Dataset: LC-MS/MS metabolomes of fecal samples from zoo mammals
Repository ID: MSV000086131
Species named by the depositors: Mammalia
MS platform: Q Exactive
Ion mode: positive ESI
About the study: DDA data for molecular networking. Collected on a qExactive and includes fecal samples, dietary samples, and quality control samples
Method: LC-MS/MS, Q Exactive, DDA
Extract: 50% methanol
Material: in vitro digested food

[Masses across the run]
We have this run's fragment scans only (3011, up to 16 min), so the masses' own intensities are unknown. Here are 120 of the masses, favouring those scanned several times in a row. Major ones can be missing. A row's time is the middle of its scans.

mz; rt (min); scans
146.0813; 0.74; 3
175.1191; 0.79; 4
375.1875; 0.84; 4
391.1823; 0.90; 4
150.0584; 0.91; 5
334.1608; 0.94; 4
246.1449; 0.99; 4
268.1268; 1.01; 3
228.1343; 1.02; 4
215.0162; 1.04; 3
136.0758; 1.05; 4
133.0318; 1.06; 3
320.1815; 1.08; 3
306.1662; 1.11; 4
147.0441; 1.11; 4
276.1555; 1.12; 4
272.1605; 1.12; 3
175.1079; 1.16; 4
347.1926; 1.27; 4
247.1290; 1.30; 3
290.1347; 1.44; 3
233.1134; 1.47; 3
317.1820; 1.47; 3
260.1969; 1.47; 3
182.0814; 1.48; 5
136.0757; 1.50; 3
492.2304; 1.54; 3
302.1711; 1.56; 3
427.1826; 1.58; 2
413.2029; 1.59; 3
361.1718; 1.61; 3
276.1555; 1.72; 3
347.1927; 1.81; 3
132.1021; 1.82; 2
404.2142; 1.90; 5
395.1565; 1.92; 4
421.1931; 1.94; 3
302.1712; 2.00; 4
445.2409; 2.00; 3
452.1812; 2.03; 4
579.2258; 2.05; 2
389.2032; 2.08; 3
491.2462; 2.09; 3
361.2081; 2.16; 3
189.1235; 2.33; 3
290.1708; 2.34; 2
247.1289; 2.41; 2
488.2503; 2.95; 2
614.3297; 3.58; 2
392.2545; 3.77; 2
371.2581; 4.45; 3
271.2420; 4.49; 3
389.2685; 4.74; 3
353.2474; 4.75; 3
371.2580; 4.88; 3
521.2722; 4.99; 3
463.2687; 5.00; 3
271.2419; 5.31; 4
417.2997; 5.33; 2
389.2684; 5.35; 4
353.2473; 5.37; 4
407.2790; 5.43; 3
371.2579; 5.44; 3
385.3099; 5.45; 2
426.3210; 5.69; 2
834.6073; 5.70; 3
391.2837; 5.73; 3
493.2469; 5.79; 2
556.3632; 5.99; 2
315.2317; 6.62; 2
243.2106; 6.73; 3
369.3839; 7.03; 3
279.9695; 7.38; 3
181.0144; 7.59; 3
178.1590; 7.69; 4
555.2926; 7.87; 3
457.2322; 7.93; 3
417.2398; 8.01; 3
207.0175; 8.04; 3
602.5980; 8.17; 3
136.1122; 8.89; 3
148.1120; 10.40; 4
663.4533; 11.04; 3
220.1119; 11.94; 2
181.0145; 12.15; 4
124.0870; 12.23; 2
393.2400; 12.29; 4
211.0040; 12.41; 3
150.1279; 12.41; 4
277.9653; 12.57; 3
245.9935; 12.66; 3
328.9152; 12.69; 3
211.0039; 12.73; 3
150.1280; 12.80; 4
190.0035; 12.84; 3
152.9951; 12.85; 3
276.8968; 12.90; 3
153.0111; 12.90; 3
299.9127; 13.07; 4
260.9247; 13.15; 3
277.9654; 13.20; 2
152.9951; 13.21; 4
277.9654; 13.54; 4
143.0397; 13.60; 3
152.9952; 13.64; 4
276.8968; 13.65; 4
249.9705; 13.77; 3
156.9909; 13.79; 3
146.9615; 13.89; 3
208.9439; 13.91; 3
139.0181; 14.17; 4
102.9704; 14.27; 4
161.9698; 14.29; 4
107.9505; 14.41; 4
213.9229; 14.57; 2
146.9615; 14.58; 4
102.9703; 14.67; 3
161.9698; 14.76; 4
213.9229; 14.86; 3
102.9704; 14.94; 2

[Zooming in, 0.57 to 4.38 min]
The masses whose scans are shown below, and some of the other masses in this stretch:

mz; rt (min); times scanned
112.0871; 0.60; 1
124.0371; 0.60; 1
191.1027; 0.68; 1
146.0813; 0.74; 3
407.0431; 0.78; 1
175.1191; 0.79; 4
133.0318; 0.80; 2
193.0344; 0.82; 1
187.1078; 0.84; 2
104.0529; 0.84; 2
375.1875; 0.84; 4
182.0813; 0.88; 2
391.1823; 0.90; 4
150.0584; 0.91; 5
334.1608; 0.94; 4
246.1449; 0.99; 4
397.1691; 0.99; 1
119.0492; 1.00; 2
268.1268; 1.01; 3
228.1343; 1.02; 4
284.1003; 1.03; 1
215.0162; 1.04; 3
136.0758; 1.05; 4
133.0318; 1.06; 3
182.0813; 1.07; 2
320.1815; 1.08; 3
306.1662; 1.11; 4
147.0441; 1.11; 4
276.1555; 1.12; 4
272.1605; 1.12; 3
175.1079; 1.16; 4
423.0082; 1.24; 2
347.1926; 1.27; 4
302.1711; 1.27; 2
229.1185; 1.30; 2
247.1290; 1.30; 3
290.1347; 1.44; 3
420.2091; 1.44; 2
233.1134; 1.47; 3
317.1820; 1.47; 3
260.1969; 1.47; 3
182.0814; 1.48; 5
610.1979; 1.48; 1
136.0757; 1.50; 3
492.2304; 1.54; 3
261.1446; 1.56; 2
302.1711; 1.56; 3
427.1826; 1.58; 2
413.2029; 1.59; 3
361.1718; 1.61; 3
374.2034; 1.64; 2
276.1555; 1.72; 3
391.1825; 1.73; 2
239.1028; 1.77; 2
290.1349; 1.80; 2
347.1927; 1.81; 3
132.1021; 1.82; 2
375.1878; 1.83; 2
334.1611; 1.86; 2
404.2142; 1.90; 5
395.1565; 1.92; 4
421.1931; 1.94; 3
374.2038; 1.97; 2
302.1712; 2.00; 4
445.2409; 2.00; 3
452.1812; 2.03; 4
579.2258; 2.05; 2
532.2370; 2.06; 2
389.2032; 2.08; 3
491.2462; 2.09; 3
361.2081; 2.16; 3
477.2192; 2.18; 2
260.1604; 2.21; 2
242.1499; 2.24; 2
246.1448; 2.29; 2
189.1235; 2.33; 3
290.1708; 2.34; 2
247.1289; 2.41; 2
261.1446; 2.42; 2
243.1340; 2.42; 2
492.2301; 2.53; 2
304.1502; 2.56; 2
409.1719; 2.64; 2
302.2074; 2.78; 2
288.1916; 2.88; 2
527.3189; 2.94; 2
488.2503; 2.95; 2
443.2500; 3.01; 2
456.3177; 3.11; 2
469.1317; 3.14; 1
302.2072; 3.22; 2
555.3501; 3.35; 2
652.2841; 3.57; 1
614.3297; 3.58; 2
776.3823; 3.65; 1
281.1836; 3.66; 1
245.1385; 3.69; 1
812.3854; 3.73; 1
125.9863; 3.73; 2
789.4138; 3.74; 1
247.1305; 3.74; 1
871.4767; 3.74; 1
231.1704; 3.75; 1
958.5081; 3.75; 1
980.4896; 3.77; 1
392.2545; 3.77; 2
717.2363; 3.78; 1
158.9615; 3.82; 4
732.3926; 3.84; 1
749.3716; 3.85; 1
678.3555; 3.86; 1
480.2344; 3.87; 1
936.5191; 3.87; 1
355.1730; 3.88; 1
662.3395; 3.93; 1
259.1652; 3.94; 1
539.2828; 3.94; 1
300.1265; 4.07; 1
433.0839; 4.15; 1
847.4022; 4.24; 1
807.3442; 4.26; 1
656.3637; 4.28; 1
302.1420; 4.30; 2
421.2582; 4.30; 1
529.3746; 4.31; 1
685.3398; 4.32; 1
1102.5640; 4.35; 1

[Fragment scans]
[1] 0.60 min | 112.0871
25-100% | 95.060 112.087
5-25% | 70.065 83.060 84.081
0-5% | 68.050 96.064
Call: [M+H]+ of C5H9N3, probably Histamine, NCCc1c[nH]cn1.
Candidates for C5H9N3 [M+H]+, with the chance of each: Histamine, NCCc1c[nH]cn1, p=0.80; not listed, p=0.20
Peaks: m/z 70.065 C4H8N+; m/z 83.060 C4H7N2+; m/z 95.060 C5H7N2+; m/z 112.087 C5H10N3+ (precursor)

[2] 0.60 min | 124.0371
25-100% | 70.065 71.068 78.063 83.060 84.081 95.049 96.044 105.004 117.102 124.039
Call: Unknown.

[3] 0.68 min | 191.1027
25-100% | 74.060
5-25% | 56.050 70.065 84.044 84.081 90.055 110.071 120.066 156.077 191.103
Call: Likely formula C7H14N2O4 ([M+H]+, ion C7H15N2O4+). Likely class: Carboxylic acids and derivatives.
Candidates for C7H14N2O4 [M+H]+, with the chance of each: H-thr-ala-oh, CC(NC(=O)C(N)C(C)O)C(=O)O, p=0.41; alanyl-threonine, CC(N)C(=O)NC(C(=O)O)C(C)O, p=0.08; not listed, p=0.51
Peaks: m/z 56.050 C3H6N+; m/z 70.065 C4H8N+; m/z 74.060 C3H8NO+; m/z 84.044 C4H6NO+; m/z 84.081 C5H10N+; m/z 90.055 C3H8NO2+; m/z 120.066 C4H10NO3+; m/z 191.103 C7H15N2O4+ (precursor)

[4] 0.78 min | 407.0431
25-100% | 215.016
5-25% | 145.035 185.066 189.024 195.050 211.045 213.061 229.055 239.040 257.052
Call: [2M+Na]+ of C6H8O7, probably Citric acid, O=C(O)CC(O)(CC(=O)O)C(=O)O. Likely class: Carboxylic acids and derivatives. This ion alone may not settle the call.
Peaks: m/z 185.066 C5H13O7+; m/z 195.050 C6H11O7+; m/z 211.045 C6H11O8+; m/z 213.061 C6H13O8+; m/z 215.016 C6H8NaO7+; m/z 229.055 C6H13O9+; m/z 239.040 C7H11O9+

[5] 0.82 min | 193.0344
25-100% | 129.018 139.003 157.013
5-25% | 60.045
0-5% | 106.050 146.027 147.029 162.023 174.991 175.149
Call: Appears at about the same time as scan 4, and together they fit one molecule, C6H8O7, as [2M+Na]+ there and [M+H]+ here. C6H8O7, seen as [M+H]+. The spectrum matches Citric acid, O=C(O)CC(O)(CC(=O)O)C(=O)O (MSI level 2). Belongs to Carboxylic acids and derivatives.
Peaks: m/z 129.018 C5H5O4+; m/z 147.029 C5H7O5+; m/z 157.013 C6H5O5+

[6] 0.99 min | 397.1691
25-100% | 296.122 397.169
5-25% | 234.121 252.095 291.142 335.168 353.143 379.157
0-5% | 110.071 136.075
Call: Ion formula probably C15H26N4NaO7+.
Peaks: m/z 110.071 C5H8N3+; m/z 136.075 C8H10NO+; m/z 234.121 C10H17N3NaO2+; m/z 252.095 C9H15N3NaO4+; m/z 291.142 C12H20N4NaO3+; m/z 296.122 C11H19N3NaO5+; m/z 335.168 C14H24N4NaO4+; m/z 353.143 C13H22N4NaO6+; m/z 397.169 C15H26N4NaO7+ (precursor)

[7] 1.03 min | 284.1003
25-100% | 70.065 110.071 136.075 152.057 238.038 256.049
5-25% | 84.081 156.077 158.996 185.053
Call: Ion formula probably C10H19KN3O4+. This ion alone may not settle the call.

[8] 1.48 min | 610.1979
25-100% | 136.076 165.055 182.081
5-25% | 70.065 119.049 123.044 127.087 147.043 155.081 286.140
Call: Small ions: 155.081 C7H11N2O2+, 136.076 C8H10NO+, 127.087 C6H11N2O+, 123.044 C7H7O2+, 70.065 C4H8N+. Commonly read as 136.076 (tyrosine immonium), though other structures fit.

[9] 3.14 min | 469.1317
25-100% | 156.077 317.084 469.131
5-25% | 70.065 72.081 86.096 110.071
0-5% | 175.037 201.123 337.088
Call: Small ions: 156.077 C6H10N3O2+, 110.071 C5H8N3+, 86.096 C5H12N+, 72.081 C4H10N+, 70.065 C4H8N+. Commonly read as 86.096 (leucine or isoleucine immonium), though other structures fit.

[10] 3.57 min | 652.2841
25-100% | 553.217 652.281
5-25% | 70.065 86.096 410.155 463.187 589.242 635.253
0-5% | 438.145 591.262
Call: Small ions: 86.096 C5H12N+, 70.065 C4H8N+. Commonly read as 86.096 (leucine or isoleucine immonium), 70.065 (proline immonium), though other structures fit.

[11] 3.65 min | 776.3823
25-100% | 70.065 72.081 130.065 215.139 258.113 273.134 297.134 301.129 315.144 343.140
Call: Ion formula probably C36H54N7O12+.
Peaks: m/z 70.065 C4H8N+; m/z 72.081 C4H10N+; m/z 130.065 C9H8N+; m/z 215.139 C10H19N2O3+; m/z 258.113 C15H16NO3+; m/z 273.134 C14H17N4O2+; m/z 301.129 C15H17N4O3+; m/z 343.140 C17H19N4O4+

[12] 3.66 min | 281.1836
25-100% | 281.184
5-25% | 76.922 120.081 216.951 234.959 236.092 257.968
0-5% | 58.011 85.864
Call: Ion formula C13H26N2NaO3+; adduct and structure open. This ion alone may not settle the call.

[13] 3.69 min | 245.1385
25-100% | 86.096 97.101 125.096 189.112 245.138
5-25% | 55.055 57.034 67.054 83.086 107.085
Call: Neutral losses: C6H10O5 to 83.086. Small ions: 125.096 C8H13O+, 107.085 C8H11+, 97.101 C7H13+, 86.096 C5H12N+, 83.086 C6H11+, 67.054 C5H7+, 57.034 C3H5O+, 55.055 C4H7+. Commonly read as 86.096 (leucine or isoleucine immonium), though other structures fit.

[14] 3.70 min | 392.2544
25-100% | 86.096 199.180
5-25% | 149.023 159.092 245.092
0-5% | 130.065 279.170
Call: [M+H]+ of C21H33N3O4; a weak lead is Leu-Leu-Phe, CC(C)CC(N)C(=O)NC(CC(C)C)C(=O)NC(Cc1ccccc1)C(=O)O or something close to it. Likely class: Polypeptides.
Candidates for C21H33N3O4 [M+H]+, with the chance of each: Leu-Leu-Phe, CC(C)CC(N)C(=O)NC(CC(C)C)C(=O)NC(Cc1ccccc1)C(=O)O, p=0.21; Ile-Leu-Phe, CCC(C)C(N)C(=O)NC(CC(C)C)C(=O)NC(Cc1ccccc1)C(=O)O, p=0.05; Leu-Ile-Phe, CCC(C)C(NC(=O)C(N)CC(C)C)C(=O)NC(Cc1ccccc1)C(=O)O, p=0.05; Ile-Ile-Phe, CCC(C)C(N)C(=O)NC(C(=O)NC(Cc1ccccc1)C(=O)O)C(C)CC, p=0.04; not listed, p=0.65
Peaks: m/z 86.096 C5H12N+; m/z 149.023 C8H5O3+; m/z 159.092 C10H11N2+; m/z 199.180 C11H23N2O+

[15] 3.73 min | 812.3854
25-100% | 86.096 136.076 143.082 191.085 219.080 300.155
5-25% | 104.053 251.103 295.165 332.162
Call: Small ions: 143.082 C6H11N2O2+, 136.076 C8H10NO+, 86.096 C5H12N+. Commonly read as 136.076 (tyrosine immonium), 86.096 (leucine or isoleucine immonium), though other structures fit.

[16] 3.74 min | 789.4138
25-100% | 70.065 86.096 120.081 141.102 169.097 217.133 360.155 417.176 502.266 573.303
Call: Ion formula probably C37H57N8O11+.
Peaks: m/z 70.065 C4H8N+; m/z 86.096 C5H12N+; m/z 120.081 C8H10N+; m/z 141.102 C7H13N2O+; m/z 169.097 C8H13N2O2+; m/z 217.133 C13H17N2O+; m/z 360.155 C18H22N3O5+

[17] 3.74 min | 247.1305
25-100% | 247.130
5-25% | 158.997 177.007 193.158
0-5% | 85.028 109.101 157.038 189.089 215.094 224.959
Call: Small ions: 109.101 C8H13+, 85.028 C4H5O2+.

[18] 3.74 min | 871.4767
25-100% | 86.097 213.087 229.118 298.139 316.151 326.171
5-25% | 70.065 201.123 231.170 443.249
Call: Small ions: 86.097 C5H12N+, 70.065 C4H8N+. Commonly read as 86.097 (leucine or isoleucine immonium), 70.065 (proline immonium), though other structures fit.

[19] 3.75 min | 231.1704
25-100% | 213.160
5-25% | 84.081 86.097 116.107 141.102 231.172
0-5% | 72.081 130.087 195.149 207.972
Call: Ion formula C11H23N2O3+; adduct and structure open.
Peaks: m/z 72.081 C4H10N+; m/z 84.081 C5H10N+; m/z 86.097 C5H12N+; m/z 116.107 C6H14NO+; m/z 130.087 C6H12NO2+; m/z 141.102 C7H13N2O+; m/z 195.149 C11H19N2O+; m/z 213.160 C11H21N2O2+; m/z 231.172 C11H23N2O3+ (precursor)

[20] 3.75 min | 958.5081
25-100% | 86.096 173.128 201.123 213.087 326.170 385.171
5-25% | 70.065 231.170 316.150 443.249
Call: Ion formula probably C42H72N9O16+.
Peaks: m/z 70.065 C4H8N+; m/z 86.096 C5H12N+; m/z 173.128 C8H17N2O2+; m/z 201.123 C9H17N2O3+; m/z 213.087 C9H13N2O4+; m/z 231.170 C11H23N2O3+; m/z 316.150 C13H22N3O6+; m/z 326.170 C15H24N3O5+

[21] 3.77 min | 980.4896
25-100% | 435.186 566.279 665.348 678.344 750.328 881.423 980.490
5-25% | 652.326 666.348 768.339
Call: Ion formula probably C42H71N9NaO16+.

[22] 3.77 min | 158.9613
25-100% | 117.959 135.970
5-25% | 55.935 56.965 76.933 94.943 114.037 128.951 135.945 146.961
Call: Likely salt cluster ion.

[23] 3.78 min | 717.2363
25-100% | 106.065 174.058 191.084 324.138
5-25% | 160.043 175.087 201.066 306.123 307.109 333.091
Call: [M+H]+ of C32H40N6O9S2; a weak lead is CC1(C)SC(CN(C(=O)O)C(=O)C(NC(=O)C(NC(=O)C(N)c2ccccc2)C2NC(C(=O)O)C(C)(C)S2)c2ccccc2)NC1C(=O)O or something close to it. Likely class: Carboxylic acids and derivatives.
Candidates for C32H40N6O9S2 [M+H]+, with the chance of each: CC1(C)SC(CN(C(=O)O)C(=O)C(NC(=O)C(NC(=O)C(N)c2ccccc2)C2NC(C(=O)O)C(C)(C)S2)c2ccccc2)NC1C(=O)O, p=0.40; CC1(C)SC(C(NC(=O)C(NC(=O)C(NC(=O)C(N)c2ccccc2)C2NC(C(=O)O)C(C)(C)S2)c2ccccc2)C(=O)O)NC1C(=O)O, p=0.16; not listed, p=0.44
Peaks: m/z 106.065 C7H8N+; m/z 160.043 C6H10NO2S+; m/z 174.058 C7H12NO2S+; m/z 175.087 C10H11N2O+; m/z 191.084 C7H15N2O2S+

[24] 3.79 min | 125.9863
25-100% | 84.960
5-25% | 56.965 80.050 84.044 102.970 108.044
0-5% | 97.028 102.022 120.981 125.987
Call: Probably not a sample metabolite as such: calcium adduct ion, CaC3H4NO2+.

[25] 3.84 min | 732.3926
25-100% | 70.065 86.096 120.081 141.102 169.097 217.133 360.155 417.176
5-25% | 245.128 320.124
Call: [M+H]+ of C35H53N7O10; a weak lead is CCC(C)C(NC(=O)CNC(=O)C(CC(=O)O)NC(=O)C(Cc1ccccc1)NC(=O)C1CCCN1C(=O)C(C)N)C(=O)NC(CC(C)C)C(=O)O or something close to it. Likely class: Polypeptides.
Candidates for C35H53N7O10 [M+H]+, with the chance of each: CCC(C)C(NC(=O)CNC(=O)C(CC(=O)O)NC(=O)C(Cc1ccccc1)NC(=O)C1CCCN1C(=O)C(C)N)C(=O)NC(CC(C)C)C(=O)O, p=0.23; not listed, p=0.77
Peaks: m/z 70.065 C4H8N+; m/z 86.096 C5H12N+; m/z 120.081 C8H10N+; m/z 141.102 C7H13N2O+; m/z 169.097 C8H13N2O2+; m/z 217.133 C13H17N2O+; m/z 245.128 C14H17N2O2+; m/z 320.124 C15H18N3O5+; m/z 360.155 C18H22N3O5+

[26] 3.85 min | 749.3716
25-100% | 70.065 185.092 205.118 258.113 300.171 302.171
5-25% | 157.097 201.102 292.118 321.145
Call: Small ions: 157.097 C7H13N2O2+, 70.065 C4H8N+. Commonly read as 70.065 (proline immonium), though other structures fit.

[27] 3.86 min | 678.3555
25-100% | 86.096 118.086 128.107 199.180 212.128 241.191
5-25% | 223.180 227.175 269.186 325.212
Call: Likely formula C29H51N5O13 ([M+H]+, ion C29H52N5O13+). Likely class: Carboxylic acids and derivatives.
Peaks: m/z 86.096 C5H12N+; m/z 118.086 C5H12NO2+; m/z 128.107 C7H14NO+; m/z 199.180 C11H23N2O+; m/z 212.128 C11H18NO3+; m/z 223.180 C13H23N2O+; m/z 227.175 C12H23N2O2+; m/z 241.191 C13H25N2O2+; m/z 269.186 C14H25N2O3+; m/z 325.212 C17H29N2O4+

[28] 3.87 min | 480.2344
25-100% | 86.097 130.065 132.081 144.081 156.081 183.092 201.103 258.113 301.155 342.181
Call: Likely formula C23H33N3O8 ([M+H]+, ion C23H34N3O8+). Likely class: Carboxylic acids and derivatives.
Peaks: m/z 86.097 C5H12N+; m/z 130.065 C9H8N+; m/z 132.081 C9H10N+; m/z 144.081 C10H10N+; m/z 156.081 C11H10N+; m/z 183.092 C12H11N2+; m/z 201.103 C12H13N2O+; m/z 258.113 C15H16NO3+; m/z 301.155 C17H21N2O3+; m/z 342.181 C19H24N3O3+

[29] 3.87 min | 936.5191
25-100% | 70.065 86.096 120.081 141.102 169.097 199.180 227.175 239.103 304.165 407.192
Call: Ion formula probably C47H70N9O11+.
Peaks: m/z 70.065 C4H8N+; m/z 86.096 C5H12N+; m/z 120.081 C8H10N+; m/z 141.102 C7H13N2O+; m/z 169.097 C8H13N2O2+; m/z 199.180 C11H23N2O+; m/z 227.175 C12H23N2O2+; m/z 239.103 C11H15N2O4+; m/z 304.165 C16H22N3O3+

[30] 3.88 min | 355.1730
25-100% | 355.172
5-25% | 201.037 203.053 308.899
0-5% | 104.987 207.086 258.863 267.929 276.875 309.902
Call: Ion formula probably C16H28NaO7+.

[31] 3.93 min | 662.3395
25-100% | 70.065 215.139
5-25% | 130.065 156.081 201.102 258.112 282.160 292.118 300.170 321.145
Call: Likely formula C32H47N5O10 ([M+H]+, ion C32H48N5O10+).
Peaks: m/z 70.065 C4H8N+; m/z 130.065 C9H8N+; m/z 156.081 C11H10N+; m/z 201.102 C12H13N2O+; m/z 215.139 C10H19N2O3+; m/z 258.112 C15H16NO3+; m/z 282.160 C17H20N3O+; m/z 292.118 C15H18NO5+; m/z 300.170 C17H22N3O2+; m/z 321.145 C16H21N2O5+

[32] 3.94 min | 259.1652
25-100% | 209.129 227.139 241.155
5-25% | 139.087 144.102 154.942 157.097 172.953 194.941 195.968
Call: Likely formula C12H22N2O4 ([M+H]+, ion C12H23N2O4+). Likely class: Carboxylic acids and derivatives.
Peaks: m/z 139.087 C7H11N2O+; m/z 144.102 C7H14NO2+; m/z 157.097 C7H13N2O2+; m/z 209.129 C11H17N2O2+; m/z 227.139 C11H19N2O3+; m/z 241.155 C12H21N2O3+

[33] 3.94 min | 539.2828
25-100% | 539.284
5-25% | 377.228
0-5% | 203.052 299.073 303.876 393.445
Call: Ion formula C26H44NaO10+; adduct and structure open.

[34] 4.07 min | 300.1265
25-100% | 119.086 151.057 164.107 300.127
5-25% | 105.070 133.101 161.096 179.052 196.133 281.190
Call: Ion formula probably C14H22NO4S+.
Peaks: m/z 105.070 C8H9+; m/z 119.086 C9H11+; m/z 133.101 C10H13+; m/z 151.057 C9H11S+; m/z 161.096 C11H13O+; m/z 164.107 C10H14NO+; m/z 179.052 C10H11OS+; m/z 196.133 C11H18NO2+; m/z 300.127 C14H22NO4S+ (precursor)

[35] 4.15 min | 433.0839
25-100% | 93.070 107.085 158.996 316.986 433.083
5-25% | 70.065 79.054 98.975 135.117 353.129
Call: Small ions: 135.117 C10H15+, 107.085 C8H11+, 93.070 C7H9+, 79.054 C6H7+, 70.065 C4H8N+.

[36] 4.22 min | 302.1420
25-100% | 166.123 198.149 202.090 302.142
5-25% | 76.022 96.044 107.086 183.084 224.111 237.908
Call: Likely formula C14H23NO4S ([M+H]+, ion C14H24NO4S+). Likely class: Carboxylic acids and derivatives.
Peaks: m/z 76.022 C2H6NS+; m/z 96.044 C5H6NO+; m/z 107.086 C8H11+; m/z 166.123 C10H16NO+; m/z 183.084 C10H15OS+; m/z 198.149 C11H20NO2+; m/z 202.090 C9H16NO2S+; m/z 224.111 C12H18NOS+; m/z 302.142 C14H24NO4S+ (precursor)

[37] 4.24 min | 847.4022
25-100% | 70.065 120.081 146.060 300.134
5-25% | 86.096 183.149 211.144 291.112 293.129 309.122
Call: Ion formula probably C47H55N6O9+.
Peaks: m/z 70.065 C4H8N+; m/z 86.096 C5H12N+; m/z 120.081 C8H10N+; m/z 146.060 C9H8NO+; m/z 183.149 C10H19N2O+; m/z 211.144 C11H19N2O2+; m/z 291.112 C18H15N2O2+; m/z 293.129 C18H17N2O2+; m/z 300.134 C16H18N3O3+

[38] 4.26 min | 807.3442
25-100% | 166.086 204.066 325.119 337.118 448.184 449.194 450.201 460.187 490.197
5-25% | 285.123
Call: [M+H]+ of C41H50N4O13; a weak lead is C=CC1=C(C)C(Cc2[nH]c(C3c4[nH]c(Cc5[nH]c(C=O)c(C)c5CCOC5OC(CO)C(O)C(O)C5O)c(C)c4C(=O)C3C(=O)OC)c(CCC(=O)O)c2C)NC1=O or something close to it. Likely class: Tetrapyrroles and derivatives.
Peaks: m/z 166.086 C9H12NO2+; m/z 204.066 C11H10NO3+; m/z 285.123 C16H17N2O3+; m/z 325.119 C18H17N2O4+; m/z 337.118 C19H17N2O4+; m/z 448.184 C22H28N2O8+•; m/z 449.194 C25H27N3O5+•; m/z 450.201 C25H28N3O5+; m/z 460.187 C26H26N3O5+; m/z 490.197 C27H28N3O6+

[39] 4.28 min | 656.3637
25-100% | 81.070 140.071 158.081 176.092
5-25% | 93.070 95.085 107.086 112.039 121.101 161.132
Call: Ion formula probably C33H54NO12+.
Peaks: m/z 81.070 C6H9+; m/z 93.070 C7H9+; m/z 95.085 C7H11+; m/z 107.086 C8H11+; m/z 112.039 C5H6NO2+; m/z 121.101 C9H13+; m/z 140.071 C7H10NO2+; m/z 158.081 C7H12NO3+; m/z 161.132 C12H17+; m/z 176.092 C7H14NO4+

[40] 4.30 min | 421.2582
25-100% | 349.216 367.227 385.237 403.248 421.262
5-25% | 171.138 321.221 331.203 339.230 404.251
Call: Neutral losses: H2O to 403.248, 2 H2O to 385.237, 3 H2O to 367.227. Small ions: 171.138 C10H19O2+.

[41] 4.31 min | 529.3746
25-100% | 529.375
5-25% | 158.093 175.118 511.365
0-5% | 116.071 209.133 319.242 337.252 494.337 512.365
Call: [M+H-2H2O]+ of C30H52N4O6: Arg-CA, CC(CCC(=O)NC(CCCNC(=N)N)C(=O)O)C1CCC2C3C(O)CC4CC(O)CCC4(C)C3CC(O)C12C, or an isomer much like it. Likely class: Steroids and steroid derivatives.
Candidates for C30H52N4O6 [M+H-2H2O]+, with the chance of each: Arg-CA, CC(CCC(=O)NC(CCCNC(=N)N)C(=O)O)C1CCC2C3C(O)CC4CC(O)CCC4(C)C3CC(O)C12C, p=0.48; not listed, p=0.52
Peaks: m/z 116.071 C5H10NO2+; m/z 158.093 C6H12N3O2+; m/z 175.118 C6H15N4O2+; m/z 209.133 C16H17+; m/z 319.242 C24H31+; m/z 337.252 C24H33O+; m/z 494.337 C30H44N3O3+; m/z 511.365 C30H47N4O3+; m/z 529.375 C30H49N4O4+ (precursor)

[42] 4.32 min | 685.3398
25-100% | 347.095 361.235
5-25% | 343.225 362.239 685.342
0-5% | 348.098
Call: Likely formula C32H54O14 ([M+Na]+, ion C32H54NaO14+).
Peaks: m/z 343.225 C20H32NaO3+; m/z 347.095 C12H20NaO10+; m/z 361.235 C20H34NaO4+; m/z 685.342 C32H54NaO14+ (precursor)

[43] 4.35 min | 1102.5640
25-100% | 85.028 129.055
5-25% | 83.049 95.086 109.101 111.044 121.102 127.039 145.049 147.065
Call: Level 3: C50H84O25 | [M+NH4]+ | Capsianoside ii or isomer | C1(OCC2OC(OC3C(O)C(C)OC(OCC(C)=CCCC(C)=CCCC(C)=CCCC(C)(C=C)OC4OC(CO)C(O)C(O)C4OC4OC(CO)C(O)C(O)C4O)C3O)C(O)C(O)C2O)OC(C)C(O)C(O)C1O. (Prenol lipids).
Peaks: m/z 83.049 C5H7O+; m/z 85.028 C4H5O2+; m/z 109.101 C8H13+; m/z 111.044 C6H7O2+; m/z 121.102 C9H13+; m/z 127.039 C6H7O3+; m/z 129.055 C6H9O3+; m/z 145.049 C6H9O4+; m/z 147.065 C6H11O4+

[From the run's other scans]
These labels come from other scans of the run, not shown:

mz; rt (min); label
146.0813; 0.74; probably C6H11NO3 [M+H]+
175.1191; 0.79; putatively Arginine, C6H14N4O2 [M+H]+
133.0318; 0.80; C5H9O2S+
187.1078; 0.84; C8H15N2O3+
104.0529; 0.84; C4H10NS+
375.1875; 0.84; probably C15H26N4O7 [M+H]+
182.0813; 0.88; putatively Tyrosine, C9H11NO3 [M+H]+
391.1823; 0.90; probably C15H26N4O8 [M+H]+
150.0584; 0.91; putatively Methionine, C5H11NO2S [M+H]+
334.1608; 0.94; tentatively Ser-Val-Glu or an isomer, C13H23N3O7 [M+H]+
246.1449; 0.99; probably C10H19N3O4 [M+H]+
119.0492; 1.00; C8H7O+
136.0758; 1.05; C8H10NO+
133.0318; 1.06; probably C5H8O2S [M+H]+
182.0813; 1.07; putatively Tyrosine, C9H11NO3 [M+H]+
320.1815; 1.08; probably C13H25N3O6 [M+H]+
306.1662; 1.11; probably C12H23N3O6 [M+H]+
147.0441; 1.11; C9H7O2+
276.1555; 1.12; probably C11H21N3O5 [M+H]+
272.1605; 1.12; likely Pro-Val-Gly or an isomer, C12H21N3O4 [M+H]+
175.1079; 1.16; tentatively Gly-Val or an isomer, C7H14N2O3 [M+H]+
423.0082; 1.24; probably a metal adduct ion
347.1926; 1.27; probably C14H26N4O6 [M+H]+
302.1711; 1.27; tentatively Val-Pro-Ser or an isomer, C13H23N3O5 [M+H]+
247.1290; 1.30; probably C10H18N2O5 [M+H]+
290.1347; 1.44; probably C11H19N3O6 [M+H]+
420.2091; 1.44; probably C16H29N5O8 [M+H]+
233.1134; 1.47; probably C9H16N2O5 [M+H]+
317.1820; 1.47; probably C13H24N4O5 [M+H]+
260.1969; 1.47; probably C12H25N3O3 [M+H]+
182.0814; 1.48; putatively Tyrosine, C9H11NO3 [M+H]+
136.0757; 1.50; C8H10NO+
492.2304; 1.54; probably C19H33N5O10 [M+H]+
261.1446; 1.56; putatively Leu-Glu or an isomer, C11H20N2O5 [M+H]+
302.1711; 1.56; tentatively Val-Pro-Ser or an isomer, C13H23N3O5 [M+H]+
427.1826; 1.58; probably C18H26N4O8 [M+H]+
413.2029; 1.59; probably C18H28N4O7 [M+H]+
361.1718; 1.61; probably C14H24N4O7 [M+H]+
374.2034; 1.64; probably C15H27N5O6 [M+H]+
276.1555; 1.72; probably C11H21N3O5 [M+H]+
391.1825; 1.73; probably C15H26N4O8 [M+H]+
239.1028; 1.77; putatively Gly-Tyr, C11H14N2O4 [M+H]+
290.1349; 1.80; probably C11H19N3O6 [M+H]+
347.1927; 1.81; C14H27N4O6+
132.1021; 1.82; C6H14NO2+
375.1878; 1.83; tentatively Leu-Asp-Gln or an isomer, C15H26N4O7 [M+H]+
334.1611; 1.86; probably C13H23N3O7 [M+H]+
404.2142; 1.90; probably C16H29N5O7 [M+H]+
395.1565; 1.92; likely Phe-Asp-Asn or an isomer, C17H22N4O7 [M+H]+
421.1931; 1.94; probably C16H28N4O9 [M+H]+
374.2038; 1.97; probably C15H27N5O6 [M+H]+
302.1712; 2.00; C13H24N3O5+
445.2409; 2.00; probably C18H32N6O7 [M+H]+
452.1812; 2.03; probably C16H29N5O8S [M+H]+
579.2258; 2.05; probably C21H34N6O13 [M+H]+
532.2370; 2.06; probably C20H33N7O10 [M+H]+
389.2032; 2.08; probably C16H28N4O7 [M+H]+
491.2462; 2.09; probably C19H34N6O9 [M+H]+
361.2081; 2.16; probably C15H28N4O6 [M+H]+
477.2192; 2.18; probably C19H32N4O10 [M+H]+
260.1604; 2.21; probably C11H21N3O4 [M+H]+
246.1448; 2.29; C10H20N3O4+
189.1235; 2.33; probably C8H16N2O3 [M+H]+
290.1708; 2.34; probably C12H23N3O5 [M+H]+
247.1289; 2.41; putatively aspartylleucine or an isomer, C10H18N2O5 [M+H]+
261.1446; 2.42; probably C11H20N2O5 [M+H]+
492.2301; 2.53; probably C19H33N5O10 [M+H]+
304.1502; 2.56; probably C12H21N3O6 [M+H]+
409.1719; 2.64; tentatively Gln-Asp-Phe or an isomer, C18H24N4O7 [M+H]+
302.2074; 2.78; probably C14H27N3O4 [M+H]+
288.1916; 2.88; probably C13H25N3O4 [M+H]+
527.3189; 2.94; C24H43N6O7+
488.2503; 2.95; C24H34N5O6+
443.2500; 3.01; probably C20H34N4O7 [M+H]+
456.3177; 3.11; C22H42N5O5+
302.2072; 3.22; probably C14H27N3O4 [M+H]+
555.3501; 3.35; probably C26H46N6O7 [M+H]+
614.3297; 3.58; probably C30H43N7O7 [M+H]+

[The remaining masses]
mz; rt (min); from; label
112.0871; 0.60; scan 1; likely Histamine, C5H9N3 [M+H]+
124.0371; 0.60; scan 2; unassigned
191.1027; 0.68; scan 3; probably C7H14N2O4 [M+H]+
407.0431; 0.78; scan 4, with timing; probably [2M+Na]+ of the molecule that gives 193.0344 (putatively Citric acid)
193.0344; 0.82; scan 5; putatively Citric acid, C6H8O7 [M+H]+
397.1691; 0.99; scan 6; tentatively C15H26N4NaO7+
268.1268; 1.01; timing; probably [M+Na]+ of the molecule that gives 246.1449 (C10H19N3O4)
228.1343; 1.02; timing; probably [M+H-H2O]+ of the molecule that gives 246.1449 (C10H19N3O4)
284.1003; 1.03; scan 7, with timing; probably [M+K]+ of the molecule that gives 246.1449 (C10H19N3O4)
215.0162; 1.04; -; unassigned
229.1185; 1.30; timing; probably [M+H-H2O]+ of the molecule that gives 247.1290 (C10H18N2O5)
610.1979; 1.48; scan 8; unassigned
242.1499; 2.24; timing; probably [M+H-H2O]+ of the molecule that gives 260.1604 (C11H21N3O4)
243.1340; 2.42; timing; probably [M+H-H2O]+ of the molecule that gives 261.1446 (C11H20N2O5)
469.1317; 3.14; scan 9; unassigned
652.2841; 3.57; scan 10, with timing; probably [M+K]+ of the molecule that gives 614.3297 (C30H43N7O7)
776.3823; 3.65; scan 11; tentatively C36H54N7O12+
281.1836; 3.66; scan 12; probably C13H26N2NaO3+
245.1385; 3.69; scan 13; unassigned
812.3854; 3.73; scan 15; unassigned
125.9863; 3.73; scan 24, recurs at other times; probably a calcium adduct ion (perhaps background, or a peak's tail)
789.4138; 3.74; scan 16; tentatively C37H57N8O11+
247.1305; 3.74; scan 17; unassigned
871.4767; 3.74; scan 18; unassigned
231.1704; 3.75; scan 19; C11H23N2O3+
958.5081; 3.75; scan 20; tentatively C42H72N9O16+
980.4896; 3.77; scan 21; tentatively C42H71N9NaO16+
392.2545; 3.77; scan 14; tentatively Leu-Leu-Phe or an isomer, C21H33N3O4 [M+H]+
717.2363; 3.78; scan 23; tentatively CC1(C)SC(CN(C(=O)O)C(=O)C(NC(=O)C(NC(=O)C(N)c2ccccc2)C2NC(C(=O)O)C(C)(C)S2)c2ccccc2)NC1C(=O)O or an isomer, C32H40N6O9S2 [M+H]+
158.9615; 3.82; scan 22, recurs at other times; probably a salt cluster ion (perhaps background, or a peak's tail)
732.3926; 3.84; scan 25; tentatively CCC(C)C(NC(=O)CNC(=O)C(CC(=O)O)NC(=O)C(Cc1ccccc1)NC(=O)C1CCCN1C(=O)C(C)N)C(=O)NC(CC(C)C)C(=O)O or an isomer, C35H53N7O10 [M+H]+
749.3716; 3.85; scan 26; unassigned
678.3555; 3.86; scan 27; probably C29H51N5O13 [M+H]+
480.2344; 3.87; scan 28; probably C23H33N3O8 [M+H]+
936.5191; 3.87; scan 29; tentatively C47H70N9O11+
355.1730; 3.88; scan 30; tentatively C16H28NaO7+
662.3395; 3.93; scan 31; probably C32H47N5O10 [M+H]+
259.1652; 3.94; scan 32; probably C12H22N2O4 [M+H]+
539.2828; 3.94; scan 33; probably C26H44NaO10+
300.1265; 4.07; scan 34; tentatively C14H22NO4S+
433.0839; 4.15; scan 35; unassigned
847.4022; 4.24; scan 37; tentatively C47H55N6O9+
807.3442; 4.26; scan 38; tentatively C=CC1=C(C)C(Cc2[nH]c(C3c4[nH]c(Cc5[nH]c(C=O)c(C)c5CCOC5OC(CO)C(O)C(O)C5O)c(C)c4C(=O)C3C(=O)OC)c(CCC(=O)O)c2C)NC1=O or an isomer, C41H50N4O13 [M+H]+
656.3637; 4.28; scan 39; tentatively C33H54NO12+
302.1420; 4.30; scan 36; probably C14H23NO4S [M+H]+
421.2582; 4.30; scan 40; unassigned
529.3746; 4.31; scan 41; Arg-CA or an isomer, C30H52N4O6 [M+H-2H2O]+
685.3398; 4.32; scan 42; probably C32H54O14 [M+Na]+
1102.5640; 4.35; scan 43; tentatively Capsianoside ii or an isomer, C50H84O25 [M+NH4]+

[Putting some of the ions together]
- At 0.82 min, 2 masses probably come from one molecule, putatively Citric acid (C6H8O7): 193.0344 [M+H]+ and 407.0431 [2M+Na]+.
- At 0.99 min, 4 masses probably come from one molecule, C10H19N3O4: 246.1449 [M+H]+, 268.1268 [M+Na]+, 284.1003 [M+K]+ and 228.1343 [M+H-H2O]+.
- At 1.30 min, 2 masses probably come from one molecule, C10H18N2O5: 247.1290 [M+H]+ and 229.1185 [M+H-H2O]+.
- At 2.21 min, 2 masses probably come from one molecule, C11H21N3O4: 260.1604 [M+H]+ and 242.1499 [M+H-H2O]+.
- At 2.42 min, 2 masses probably come from one molecule, C11H20N2O5: 261.1446 [M+H]+ and 243.1340 [M+H-H2O]+.
- At 3.58 min, 2 masses probably come from one molecule, C30H43N7O7: 614.3297 [M+H]+ and 652.2841 [M+K]+.